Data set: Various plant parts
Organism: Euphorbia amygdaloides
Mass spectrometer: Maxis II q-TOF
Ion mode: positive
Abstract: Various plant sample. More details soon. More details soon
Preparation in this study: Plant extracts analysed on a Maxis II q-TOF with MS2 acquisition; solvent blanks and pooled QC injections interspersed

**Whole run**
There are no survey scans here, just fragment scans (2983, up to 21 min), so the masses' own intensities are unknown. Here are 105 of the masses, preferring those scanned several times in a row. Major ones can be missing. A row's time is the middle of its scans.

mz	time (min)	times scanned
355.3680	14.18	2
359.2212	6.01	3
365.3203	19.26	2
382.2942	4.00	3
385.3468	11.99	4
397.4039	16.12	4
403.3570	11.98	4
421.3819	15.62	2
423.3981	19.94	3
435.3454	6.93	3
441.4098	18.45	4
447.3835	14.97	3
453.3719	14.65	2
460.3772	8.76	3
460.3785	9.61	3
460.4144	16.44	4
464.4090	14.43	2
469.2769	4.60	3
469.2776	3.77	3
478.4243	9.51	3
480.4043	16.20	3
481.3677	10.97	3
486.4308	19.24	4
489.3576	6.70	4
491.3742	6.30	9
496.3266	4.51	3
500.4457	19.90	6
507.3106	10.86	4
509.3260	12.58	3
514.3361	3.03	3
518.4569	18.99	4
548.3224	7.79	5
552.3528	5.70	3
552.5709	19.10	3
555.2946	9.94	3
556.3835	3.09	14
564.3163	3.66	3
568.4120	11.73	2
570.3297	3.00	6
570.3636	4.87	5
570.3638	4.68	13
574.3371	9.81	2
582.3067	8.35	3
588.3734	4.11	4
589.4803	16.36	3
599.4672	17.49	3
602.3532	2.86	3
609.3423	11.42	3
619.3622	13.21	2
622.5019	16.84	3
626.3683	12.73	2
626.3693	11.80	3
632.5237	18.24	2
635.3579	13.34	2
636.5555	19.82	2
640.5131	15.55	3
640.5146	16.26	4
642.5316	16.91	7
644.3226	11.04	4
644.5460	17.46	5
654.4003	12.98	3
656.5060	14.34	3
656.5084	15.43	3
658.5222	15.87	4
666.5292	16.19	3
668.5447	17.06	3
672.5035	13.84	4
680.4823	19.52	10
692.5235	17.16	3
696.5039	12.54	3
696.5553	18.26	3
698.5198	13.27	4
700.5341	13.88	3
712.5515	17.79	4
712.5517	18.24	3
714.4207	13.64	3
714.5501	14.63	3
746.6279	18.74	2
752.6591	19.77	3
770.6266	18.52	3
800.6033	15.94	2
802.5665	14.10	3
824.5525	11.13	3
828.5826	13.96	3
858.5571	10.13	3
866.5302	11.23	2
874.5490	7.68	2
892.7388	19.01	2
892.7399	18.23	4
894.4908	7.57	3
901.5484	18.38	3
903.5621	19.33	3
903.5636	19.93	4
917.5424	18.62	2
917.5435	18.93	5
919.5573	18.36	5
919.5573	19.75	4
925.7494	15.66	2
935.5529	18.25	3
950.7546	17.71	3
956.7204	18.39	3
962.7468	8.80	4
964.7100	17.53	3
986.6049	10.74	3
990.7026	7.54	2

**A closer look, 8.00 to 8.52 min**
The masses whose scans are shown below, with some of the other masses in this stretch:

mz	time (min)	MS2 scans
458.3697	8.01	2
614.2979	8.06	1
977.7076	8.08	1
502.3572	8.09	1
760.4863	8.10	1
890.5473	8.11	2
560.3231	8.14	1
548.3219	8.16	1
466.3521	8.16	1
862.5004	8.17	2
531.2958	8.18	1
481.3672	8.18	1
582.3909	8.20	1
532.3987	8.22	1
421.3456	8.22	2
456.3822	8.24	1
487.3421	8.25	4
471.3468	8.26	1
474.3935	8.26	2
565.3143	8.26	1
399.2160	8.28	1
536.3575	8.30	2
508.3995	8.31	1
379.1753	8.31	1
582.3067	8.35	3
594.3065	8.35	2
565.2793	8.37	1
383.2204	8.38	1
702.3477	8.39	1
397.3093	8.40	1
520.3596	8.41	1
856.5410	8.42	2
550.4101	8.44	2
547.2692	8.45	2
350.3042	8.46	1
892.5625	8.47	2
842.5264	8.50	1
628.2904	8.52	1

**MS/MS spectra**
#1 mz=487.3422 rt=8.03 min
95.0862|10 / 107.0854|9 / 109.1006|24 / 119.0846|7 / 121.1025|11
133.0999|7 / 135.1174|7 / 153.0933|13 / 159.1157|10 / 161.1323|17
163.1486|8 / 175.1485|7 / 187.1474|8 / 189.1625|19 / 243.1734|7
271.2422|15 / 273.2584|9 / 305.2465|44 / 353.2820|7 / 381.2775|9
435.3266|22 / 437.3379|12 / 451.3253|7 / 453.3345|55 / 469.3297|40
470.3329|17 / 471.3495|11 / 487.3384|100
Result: Ion formula probably C30H47O5+.

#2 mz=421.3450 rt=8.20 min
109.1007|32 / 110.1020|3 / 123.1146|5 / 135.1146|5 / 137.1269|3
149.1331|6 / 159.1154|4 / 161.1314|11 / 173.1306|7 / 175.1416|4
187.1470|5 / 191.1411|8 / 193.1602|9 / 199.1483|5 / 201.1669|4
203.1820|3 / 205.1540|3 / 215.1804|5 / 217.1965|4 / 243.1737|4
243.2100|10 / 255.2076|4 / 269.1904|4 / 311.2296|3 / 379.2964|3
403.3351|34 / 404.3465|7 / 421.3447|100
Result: Ion formula probably C30H45O+. Another ion of the same compound would help confirm this.
Peak assignments: 109.1007 C8H13+ | 159.1154 C12H15+ | 173.1306 C13H17+ | 187.1470 C14H19+ | 191.1411 C13H19O+ | 243.1737 C17H23O+ | 243.2100 C18H27+ | 379.2964 C27H39O+ | 403.3351 C30H43+ | 421.3447 C30H45O+ precursor

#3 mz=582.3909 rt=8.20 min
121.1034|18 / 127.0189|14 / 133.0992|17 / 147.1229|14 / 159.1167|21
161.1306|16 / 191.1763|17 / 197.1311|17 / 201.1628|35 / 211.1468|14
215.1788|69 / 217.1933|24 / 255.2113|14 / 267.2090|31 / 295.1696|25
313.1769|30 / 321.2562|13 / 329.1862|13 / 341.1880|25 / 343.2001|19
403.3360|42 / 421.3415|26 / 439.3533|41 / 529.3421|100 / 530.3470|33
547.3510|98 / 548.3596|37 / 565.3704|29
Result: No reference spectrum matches. No formula scored well. Precursor loses H2O + NH3 to 547.3510. Low-mass fragments fit 159.1167 C12H15+, 147.1229 C5H15N4O+.

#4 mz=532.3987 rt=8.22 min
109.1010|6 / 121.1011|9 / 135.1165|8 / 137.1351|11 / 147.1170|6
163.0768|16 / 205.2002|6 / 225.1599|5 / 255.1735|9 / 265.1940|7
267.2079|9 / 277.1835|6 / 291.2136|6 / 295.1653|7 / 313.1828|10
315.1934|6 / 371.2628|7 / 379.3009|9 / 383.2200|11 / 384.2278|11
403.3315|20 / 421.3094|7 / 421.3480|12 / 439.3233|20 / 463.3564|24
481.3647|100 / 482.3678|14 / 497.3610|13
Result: Ion formula probably C32H54NO5+. A better scan would help confirm this.

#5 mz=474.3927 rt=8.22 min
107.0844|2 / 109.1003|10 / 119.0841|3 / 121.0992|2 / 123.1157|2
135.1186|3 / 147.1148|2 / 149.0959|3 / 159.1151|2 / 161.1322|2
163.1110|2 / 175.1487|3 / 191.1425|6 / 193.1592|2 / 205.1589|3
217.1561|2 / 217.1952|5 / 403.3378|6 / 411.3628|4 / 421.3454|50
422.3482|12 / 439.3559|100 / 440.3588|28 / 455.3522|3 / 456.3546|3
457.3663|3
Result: Ion C30H52NO3+, likely [M+NH4]+ of C30H48O3; structure open.
Peak assignments: 109.1003 C8H13+ | 191.1425 C13H19O+ | 421.3454 C30H45O+ | 439.3559 C30H47O2+

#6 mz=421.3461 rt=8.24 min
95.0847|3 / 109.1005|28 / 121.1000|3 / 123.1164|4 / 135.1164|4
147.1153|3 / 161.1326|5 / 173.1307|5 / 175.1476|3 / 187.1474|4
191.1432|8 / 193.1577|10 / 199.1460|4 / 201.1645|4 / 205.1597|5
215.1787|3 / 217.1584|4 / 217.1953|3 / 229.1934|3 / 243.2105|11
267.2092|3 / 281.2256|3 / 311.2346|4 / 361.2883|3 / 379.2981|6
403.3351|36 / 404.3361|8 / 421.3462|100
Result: Composition C30H45O+; not identified further.
Peak assignments: 95.0847 C7H11+ | 109.1005 C8H13+ | 123.1164 C9H15+ | 135.1164 C10H15+ | 147.1153 C11H15+ | 173.1307 C13H17+ | 175.1476 C13H19+ | 187.1474 C14H19+ | 193.1577 C13H21O+ | 199.1460 C15H19+ | 215.1787 C16H23+ | 217.1584 C15H21O+ | 229.1934 C17H25+ | 243.2105 C18H27+ | 267.2092 C20H27+ | 281.2256 C21H29+ | 311.2346 C22H31O+ | 361.2883 C27H37+ | 379.2981 C27H39O+ | 403.3351 C30H43+ | 421.3462 C30H45O+ precursor

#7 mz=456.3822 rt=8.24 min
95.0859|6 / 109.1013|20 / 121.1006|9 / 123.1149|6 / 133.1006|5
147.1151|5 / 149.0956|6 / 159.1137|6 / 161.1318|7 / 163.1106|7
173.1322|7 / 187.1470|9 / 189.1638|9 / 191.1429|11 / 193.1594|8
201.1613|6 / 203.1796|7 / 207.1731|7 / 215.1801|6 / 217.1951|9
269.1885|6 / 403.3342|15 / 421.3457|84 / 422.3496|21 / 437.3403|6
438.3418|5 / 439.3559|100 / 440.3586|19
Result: Ion C30H50NO2+, likely [M+NH4]+ of C30H46O2; structure open.
Peak assignments: 95.0859 C7H11+ | 109.1013 C8H13+ | 147.1151 C11H15+ | 149.0956 C10H13O+ | 163.1106 C11H15O+ | 173.1322 C13H17+ | 187.1470 C14H19+ | 191.1429 C13H19O+ | 207.1731 C14H23O+ | 269.1885 C19H25O+ | 403.3342 C30H43+ | 421.3457 C30H45O+ | 439.3559 C30H47O2+

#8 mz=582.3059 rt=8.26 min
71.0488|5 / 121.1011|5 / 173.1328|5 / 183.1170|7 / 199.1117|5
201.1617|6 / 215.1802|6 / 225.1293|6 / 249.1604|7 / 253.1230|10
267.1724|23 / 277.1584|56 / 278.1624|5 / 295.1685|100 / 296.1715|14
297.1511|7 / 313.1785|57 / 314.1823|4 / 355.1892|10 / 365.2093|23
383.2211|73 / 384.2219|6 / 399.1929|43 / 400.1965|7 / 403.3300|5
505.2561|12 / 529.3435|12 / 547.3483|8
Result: Ion C33H44NO8+, likely [M+NH4]+ of C33H40O8; structure open. A better scan would help confirm this.
Peak assignments: 71.0488 C4H7O+ | 201.1617 C15H21+ | 267.1724 C19H23O+ | 277.1584 C20H21O+ | 295.1685 C20H23O2+ | 313.1785 C20H25O3+ | 355.1892 C22H27O4+ | 365.2093 C24H29O3+ | 383.2211 C24H31O4+ | 505.2561 C31H37O6+

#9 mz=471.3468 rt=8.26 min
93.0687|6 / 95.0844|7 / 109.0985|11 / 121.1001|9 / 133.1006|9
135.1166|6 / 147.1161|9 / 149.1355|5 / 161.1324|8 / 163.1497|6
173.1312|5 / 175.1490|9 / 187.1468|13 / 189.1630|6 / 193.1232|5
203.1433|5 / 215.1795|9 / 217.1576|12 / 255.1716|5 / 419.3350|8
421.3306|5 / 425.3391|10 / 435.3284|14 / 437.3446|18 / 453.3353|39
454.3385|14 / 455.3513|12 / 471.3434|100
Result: Composition C30H47O4+; not identified further.

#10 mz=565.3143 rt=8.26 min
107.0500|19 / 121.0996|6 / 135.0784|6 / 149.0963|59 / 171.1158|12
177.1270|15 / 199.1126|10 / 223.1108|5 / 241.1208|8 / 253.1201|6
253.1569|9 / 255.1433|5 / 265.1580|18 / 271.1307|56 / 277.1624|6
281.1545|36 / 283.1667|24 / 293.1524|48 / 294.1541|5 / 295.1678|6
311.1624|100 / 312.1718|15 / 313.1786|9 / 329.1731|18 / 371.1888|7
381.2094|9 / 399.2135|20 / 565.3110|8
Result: Ion formula probably C34H45O7+.
Peak assignments: 171.1158 C13H15+ | 177.1270 C12H17O+ | 223.1108 C16H15O+ | 241.1208 C16H17O2+ | 253.1201 C17H17O2+ | 253.1569 C18H21O+ | 255.1433 C10H23O7+ | 265.1580 C19H21O+ | 271.1307 C17H19O3+ | 277.1624 C13H25O6+ | 283.1667 C19H23O2+ | 293.1524 C20H21O2+ | 295.1678 C20H23O2+ | 311.1624 C20H23O3+ | 313.1786 C20H25O3+ | 329.1731 C20H25O4+ | 399.2135 C24H31O5+ | 565.3110 C34H45O7+ precursor

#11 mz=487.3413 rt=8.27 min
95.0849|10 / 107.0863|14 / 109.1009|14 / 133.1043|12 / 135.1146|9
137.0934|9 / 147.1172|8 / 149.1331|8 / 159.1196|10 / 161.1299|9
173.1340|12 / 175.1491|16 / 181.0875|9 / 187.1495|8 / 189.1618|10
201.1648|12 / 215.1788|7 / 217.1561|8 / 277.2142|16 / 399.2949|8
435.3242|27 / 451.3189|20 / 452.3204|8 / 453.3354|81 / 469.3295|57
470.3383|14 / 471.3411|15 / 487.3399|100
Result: Ion formula probably C30H47O5+.

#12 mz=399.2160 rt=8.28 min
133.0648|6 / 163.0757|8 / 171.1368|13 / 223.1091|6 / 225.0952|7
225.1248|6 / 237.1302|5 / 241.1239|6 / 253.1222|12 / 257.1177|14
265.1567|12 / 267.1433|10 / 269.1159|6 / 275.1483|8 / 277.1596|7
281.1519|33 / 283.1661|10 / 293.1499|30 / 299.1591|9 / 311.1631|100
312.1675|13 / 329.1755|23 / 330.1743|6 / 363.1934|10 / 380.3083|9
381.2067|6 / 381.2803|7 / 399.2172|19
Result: Composition C24H31O5+; not identified further.
Peak assignments: 133.0648 C9H9O+ | 171.1368 C10H19O2+ | 265.1567 C19H21O+ | 269.1159 C17H17O3+ | 281.1519 C19H21O2+ | 311.1631 C20H23O3+ | 363.1934 C24H27O3+ | 399.2172 C24H31O5+ precursor

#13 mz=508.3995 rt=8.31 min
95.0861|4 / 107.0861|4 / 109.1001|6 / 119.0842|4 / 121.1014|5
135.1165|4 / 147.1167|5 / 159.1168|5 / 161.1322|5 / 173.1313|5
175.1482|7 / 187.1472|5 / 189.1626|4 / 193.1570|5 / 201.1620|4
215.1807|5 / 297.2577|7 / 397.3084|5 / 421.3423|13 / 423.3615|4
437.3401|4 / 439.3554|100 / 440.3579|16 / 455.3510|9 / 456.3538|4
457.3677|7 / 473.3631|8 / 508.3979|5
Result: Ion C30H54NO5+, likely [M+NH4]+ of C30H50O5; structure open.

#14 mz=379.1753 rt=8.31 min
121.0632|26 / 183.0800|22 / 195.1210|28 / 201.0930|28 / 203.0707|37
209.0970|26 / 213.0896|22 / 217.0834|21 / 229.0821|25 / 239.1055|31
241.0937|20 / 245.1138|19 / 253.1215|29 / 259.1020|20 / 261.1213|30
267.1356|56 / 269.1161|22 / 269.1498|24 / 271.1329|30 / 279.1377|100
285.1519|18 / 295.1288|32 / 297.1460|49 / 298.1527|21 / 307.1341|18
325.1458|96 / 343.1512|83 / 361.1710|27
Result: Ion C20H27O7+, likely [M+H]+ of C20H26O7; structure open.

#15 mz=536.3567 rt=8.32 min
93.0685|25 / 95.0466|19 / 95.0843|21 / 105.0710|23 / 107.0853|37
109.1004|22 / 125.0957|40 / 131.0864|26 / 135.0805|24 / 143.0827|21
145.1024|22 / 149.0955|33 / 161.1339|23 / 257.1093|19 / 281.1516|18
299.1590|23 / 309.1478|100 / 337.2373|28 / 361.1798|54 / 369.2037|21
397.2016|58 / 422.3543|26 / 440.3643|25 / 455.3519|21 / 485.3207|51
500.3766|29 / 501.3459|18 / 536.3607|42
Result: Ion formula probably C30H50NO7+. Much of the strong signal is not assigned to this ion.

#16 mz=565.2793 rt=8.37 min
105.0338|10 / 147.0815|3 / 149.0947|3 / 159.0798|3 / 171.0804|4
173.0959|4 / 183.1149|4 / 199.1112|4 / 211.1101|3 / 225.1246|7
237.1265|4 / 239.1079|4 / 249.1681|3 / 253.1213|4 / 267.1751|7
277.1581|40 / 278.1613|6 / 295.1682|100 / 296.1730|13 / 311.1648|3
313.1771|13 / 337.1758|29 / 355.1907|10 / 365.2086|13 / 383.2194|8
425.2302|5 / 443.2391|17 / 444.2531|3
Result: Appears at about the same time as scan 8, and together they fit one molecule, C33H40O8, as [M+NH4]+ there and [M+H]+ here. So this ion is probably C33H41O8+.
Candidates for C33H40O8 [M+H]+, with the chance of each: 0.13 CC(=O)OC1C(C)=CC2C3C(C)(C)C3(OC(=O)C(C)C)C(OC(=O)c3ccccc3)C(C)C2(O)C2C=C(C)C(=O)C12 | 0.87 none of these
Peak assignments: 105.0338 C7H5O+ | 199.1112 C14H15O+ | 277.1581 C20H21O+ | 295.1682 C20H23O2+ | 313.1771 C20H25O3+ | 365.2086 C24H29O3+ | 383.2194 C24H31O4+ | 425.2302 C26H33O5+ | 443.2391 C26H35O6+

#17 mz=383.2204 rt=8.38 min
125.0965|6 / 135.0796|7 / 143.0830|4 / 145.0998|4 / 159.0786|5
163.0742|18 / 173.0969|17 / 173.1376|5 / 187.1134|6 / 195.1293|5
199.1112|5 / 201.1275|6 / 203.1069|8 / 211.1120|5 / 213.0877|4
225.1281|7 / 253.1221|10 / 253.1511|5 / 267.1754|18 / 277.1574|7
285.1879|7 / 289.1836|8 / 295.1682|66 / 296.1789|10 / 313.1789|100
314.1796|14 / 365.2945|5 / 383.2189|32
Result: Ion formula probably C24H31O4+. A better scan would help confirm this.
Peak assignments: 135.0796 C9H11O+ | 145.0998 C11H13+ | 163.0742 C10H11O2+ | 199.1112 C14H15O+ | 253.1221 C17H17O2+ | 277.1574 C20H21O+ | 295.1682 C20H23O2+ | 313.1789 C20H25O3+ | 383.2189 C24H31O4+ precursor

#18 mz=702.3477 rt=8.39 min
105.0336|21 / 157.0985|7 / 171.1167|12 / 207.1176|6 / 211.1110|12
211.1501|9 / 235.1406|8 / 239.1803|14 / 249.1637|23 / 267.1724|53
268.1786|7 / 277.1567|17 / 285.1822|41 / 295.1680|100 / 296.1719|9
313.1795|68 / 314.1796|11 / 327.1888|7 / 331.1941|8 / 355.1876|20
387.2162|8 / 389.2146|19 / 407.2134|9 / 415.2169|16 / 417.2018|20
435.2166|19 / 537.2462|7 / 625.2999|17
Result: Ion C37H52NO12+, likely [M+NH4]+ of C37H48O12; structure open.
Peak assignments: 105.0336 C7H5O+ | 171.1167 C13H15+ | 211.1110 C15H15O+ | 267.1724 C19H23O+ | 277.1567 C20H21O+ | 285.1822 C19H25O2+ | 295.1680 C20H23O2+ | 313.1795 C20H25O3+ | 314.1796 C12H28NO8+ | 355.1876 C22H27O4+ | 387.2162 C23H31O5+ | 389.2146 C19H33O8+ | 415.2169 C17H35O11+ | 417.2018 C27H29O4+ | 537.2462 C31H37O8+ | 625.2999 C35H45O10+

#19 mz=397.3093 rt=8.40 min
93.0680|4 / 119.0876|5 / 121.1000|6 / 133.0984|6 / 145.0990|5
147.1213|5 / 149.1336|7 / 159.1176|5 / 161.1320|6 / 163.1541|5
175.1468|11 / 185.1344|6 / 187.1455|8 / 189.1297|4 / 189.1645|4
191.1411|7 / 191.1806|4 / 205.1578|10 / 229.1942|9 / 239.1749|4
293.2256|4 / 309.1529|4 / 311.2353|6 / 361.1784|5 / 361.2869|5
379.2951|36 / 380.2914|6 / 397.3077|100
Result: Composition C27H41O2+; not identified further.

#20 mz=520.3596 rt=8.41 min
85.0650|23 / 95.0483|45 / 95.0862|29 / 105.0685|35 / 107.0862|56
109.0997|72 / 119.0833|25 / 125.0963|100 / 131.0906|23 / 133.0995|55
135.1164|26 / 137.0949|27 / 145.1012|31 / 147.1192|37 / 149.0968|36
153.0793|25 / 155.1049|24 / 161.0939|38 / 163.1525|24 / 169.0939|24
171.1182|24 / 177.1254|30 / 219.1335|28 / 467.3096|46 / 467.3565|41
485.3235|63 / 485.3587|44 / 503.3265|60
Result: Ion formula probably C30H50NO6+. A better scan would help confirm this.

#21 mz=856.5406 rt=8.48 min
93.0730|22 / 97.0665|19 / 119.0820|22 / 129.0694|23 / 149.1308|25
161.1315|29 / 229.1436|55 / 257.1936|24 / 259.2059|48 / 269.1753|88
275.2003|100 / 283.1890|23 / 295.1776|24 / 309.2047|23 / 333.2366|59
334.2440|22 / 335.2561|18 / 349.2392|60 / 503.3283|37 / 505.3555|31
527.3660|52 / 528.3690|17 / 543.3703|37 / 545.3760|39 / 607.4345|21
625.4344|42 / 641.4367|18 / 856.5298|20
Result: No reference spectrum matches. No formula scored well. Low-mass fragments fit 129.0694 C10H9+.

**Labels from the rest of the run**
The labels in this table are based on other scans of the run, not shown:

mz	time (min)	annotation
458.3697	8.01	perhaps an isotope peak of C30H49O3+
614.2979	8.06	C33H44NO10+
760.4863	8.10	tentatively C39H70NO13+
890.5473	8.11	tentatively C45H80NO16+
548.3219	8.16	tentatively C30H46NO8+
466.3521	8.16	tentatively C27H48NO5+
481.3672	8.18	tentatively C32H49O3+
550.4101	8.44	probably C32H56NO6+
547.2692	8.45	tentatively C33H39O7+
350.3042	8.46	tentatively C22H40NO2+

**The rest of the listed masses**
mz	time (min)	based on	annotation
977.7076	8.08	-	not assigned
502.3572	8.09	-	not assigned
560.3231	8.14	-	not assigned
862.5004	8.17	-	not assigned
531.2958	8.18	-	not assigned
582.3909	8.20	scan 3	not assigned
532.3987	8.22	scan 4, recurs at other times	tentatively C32H54NO5+ (perhaps background, or a peak's tail)
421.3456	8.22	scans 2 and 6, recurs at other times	tentatively C30H45O+ (perhaps background, or a peak's tail)
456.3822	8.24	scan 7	probably C30H46O2 [M+NH4]+
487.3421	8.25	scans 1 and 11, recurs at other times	tentatively C30H47O5+ (perhaps background, or a peak's tail)
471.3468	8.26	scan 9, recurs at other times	probably C30H47O4+ (perhaps background, or a peak's tail)
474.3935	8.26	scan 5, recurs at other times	probably C30H48O3 [M+NH4]+ (perhaps background, or a peak's tail)
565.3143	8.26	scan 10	tentatively C34H45O7+
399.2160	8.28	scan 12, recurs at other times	C24H31O5+ (perhaps background, or a peak's tail)
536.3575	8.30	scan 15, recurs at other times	tentatively C30H50NO7+ (the spectrum may be mixed) (perhaps background, or a peak's tail)
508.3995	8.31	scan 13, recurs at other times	probably C30H50O5 [M+NH4]+ (perhaps background, or a peak's tail)
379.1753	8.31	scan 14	probably C20H26O7 [M+H]+
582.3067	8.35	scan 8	probably C33H40O8 [M+NH4]+
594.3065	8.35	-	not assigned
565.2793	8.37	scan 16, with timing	probably [M+H]+ of the molecule that gives 582.3067 (C33H40O8)
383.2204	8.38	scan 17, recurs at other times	tentatively C24H31O4+ (perhaps background, or a peak's tail)
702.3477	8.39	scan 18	probably C37H48O12 [M+NH4]+
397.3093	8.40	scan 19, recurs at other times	probably C27H41O2+ (perhaps background, or a peak's tail)
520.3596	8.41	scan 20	tentatively C30H50NO6+
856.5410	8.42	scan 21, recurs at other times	not assigned (perhaps background, or a peak's tail)
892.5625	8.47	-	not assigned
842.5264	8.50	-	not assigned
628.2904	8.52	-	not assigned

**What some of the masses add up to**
- At 8.35 min, 2 masses probably come from one molecule, C33H40O8: 582.3067 [M+NH4]+ and 565.2793 [M+H]+.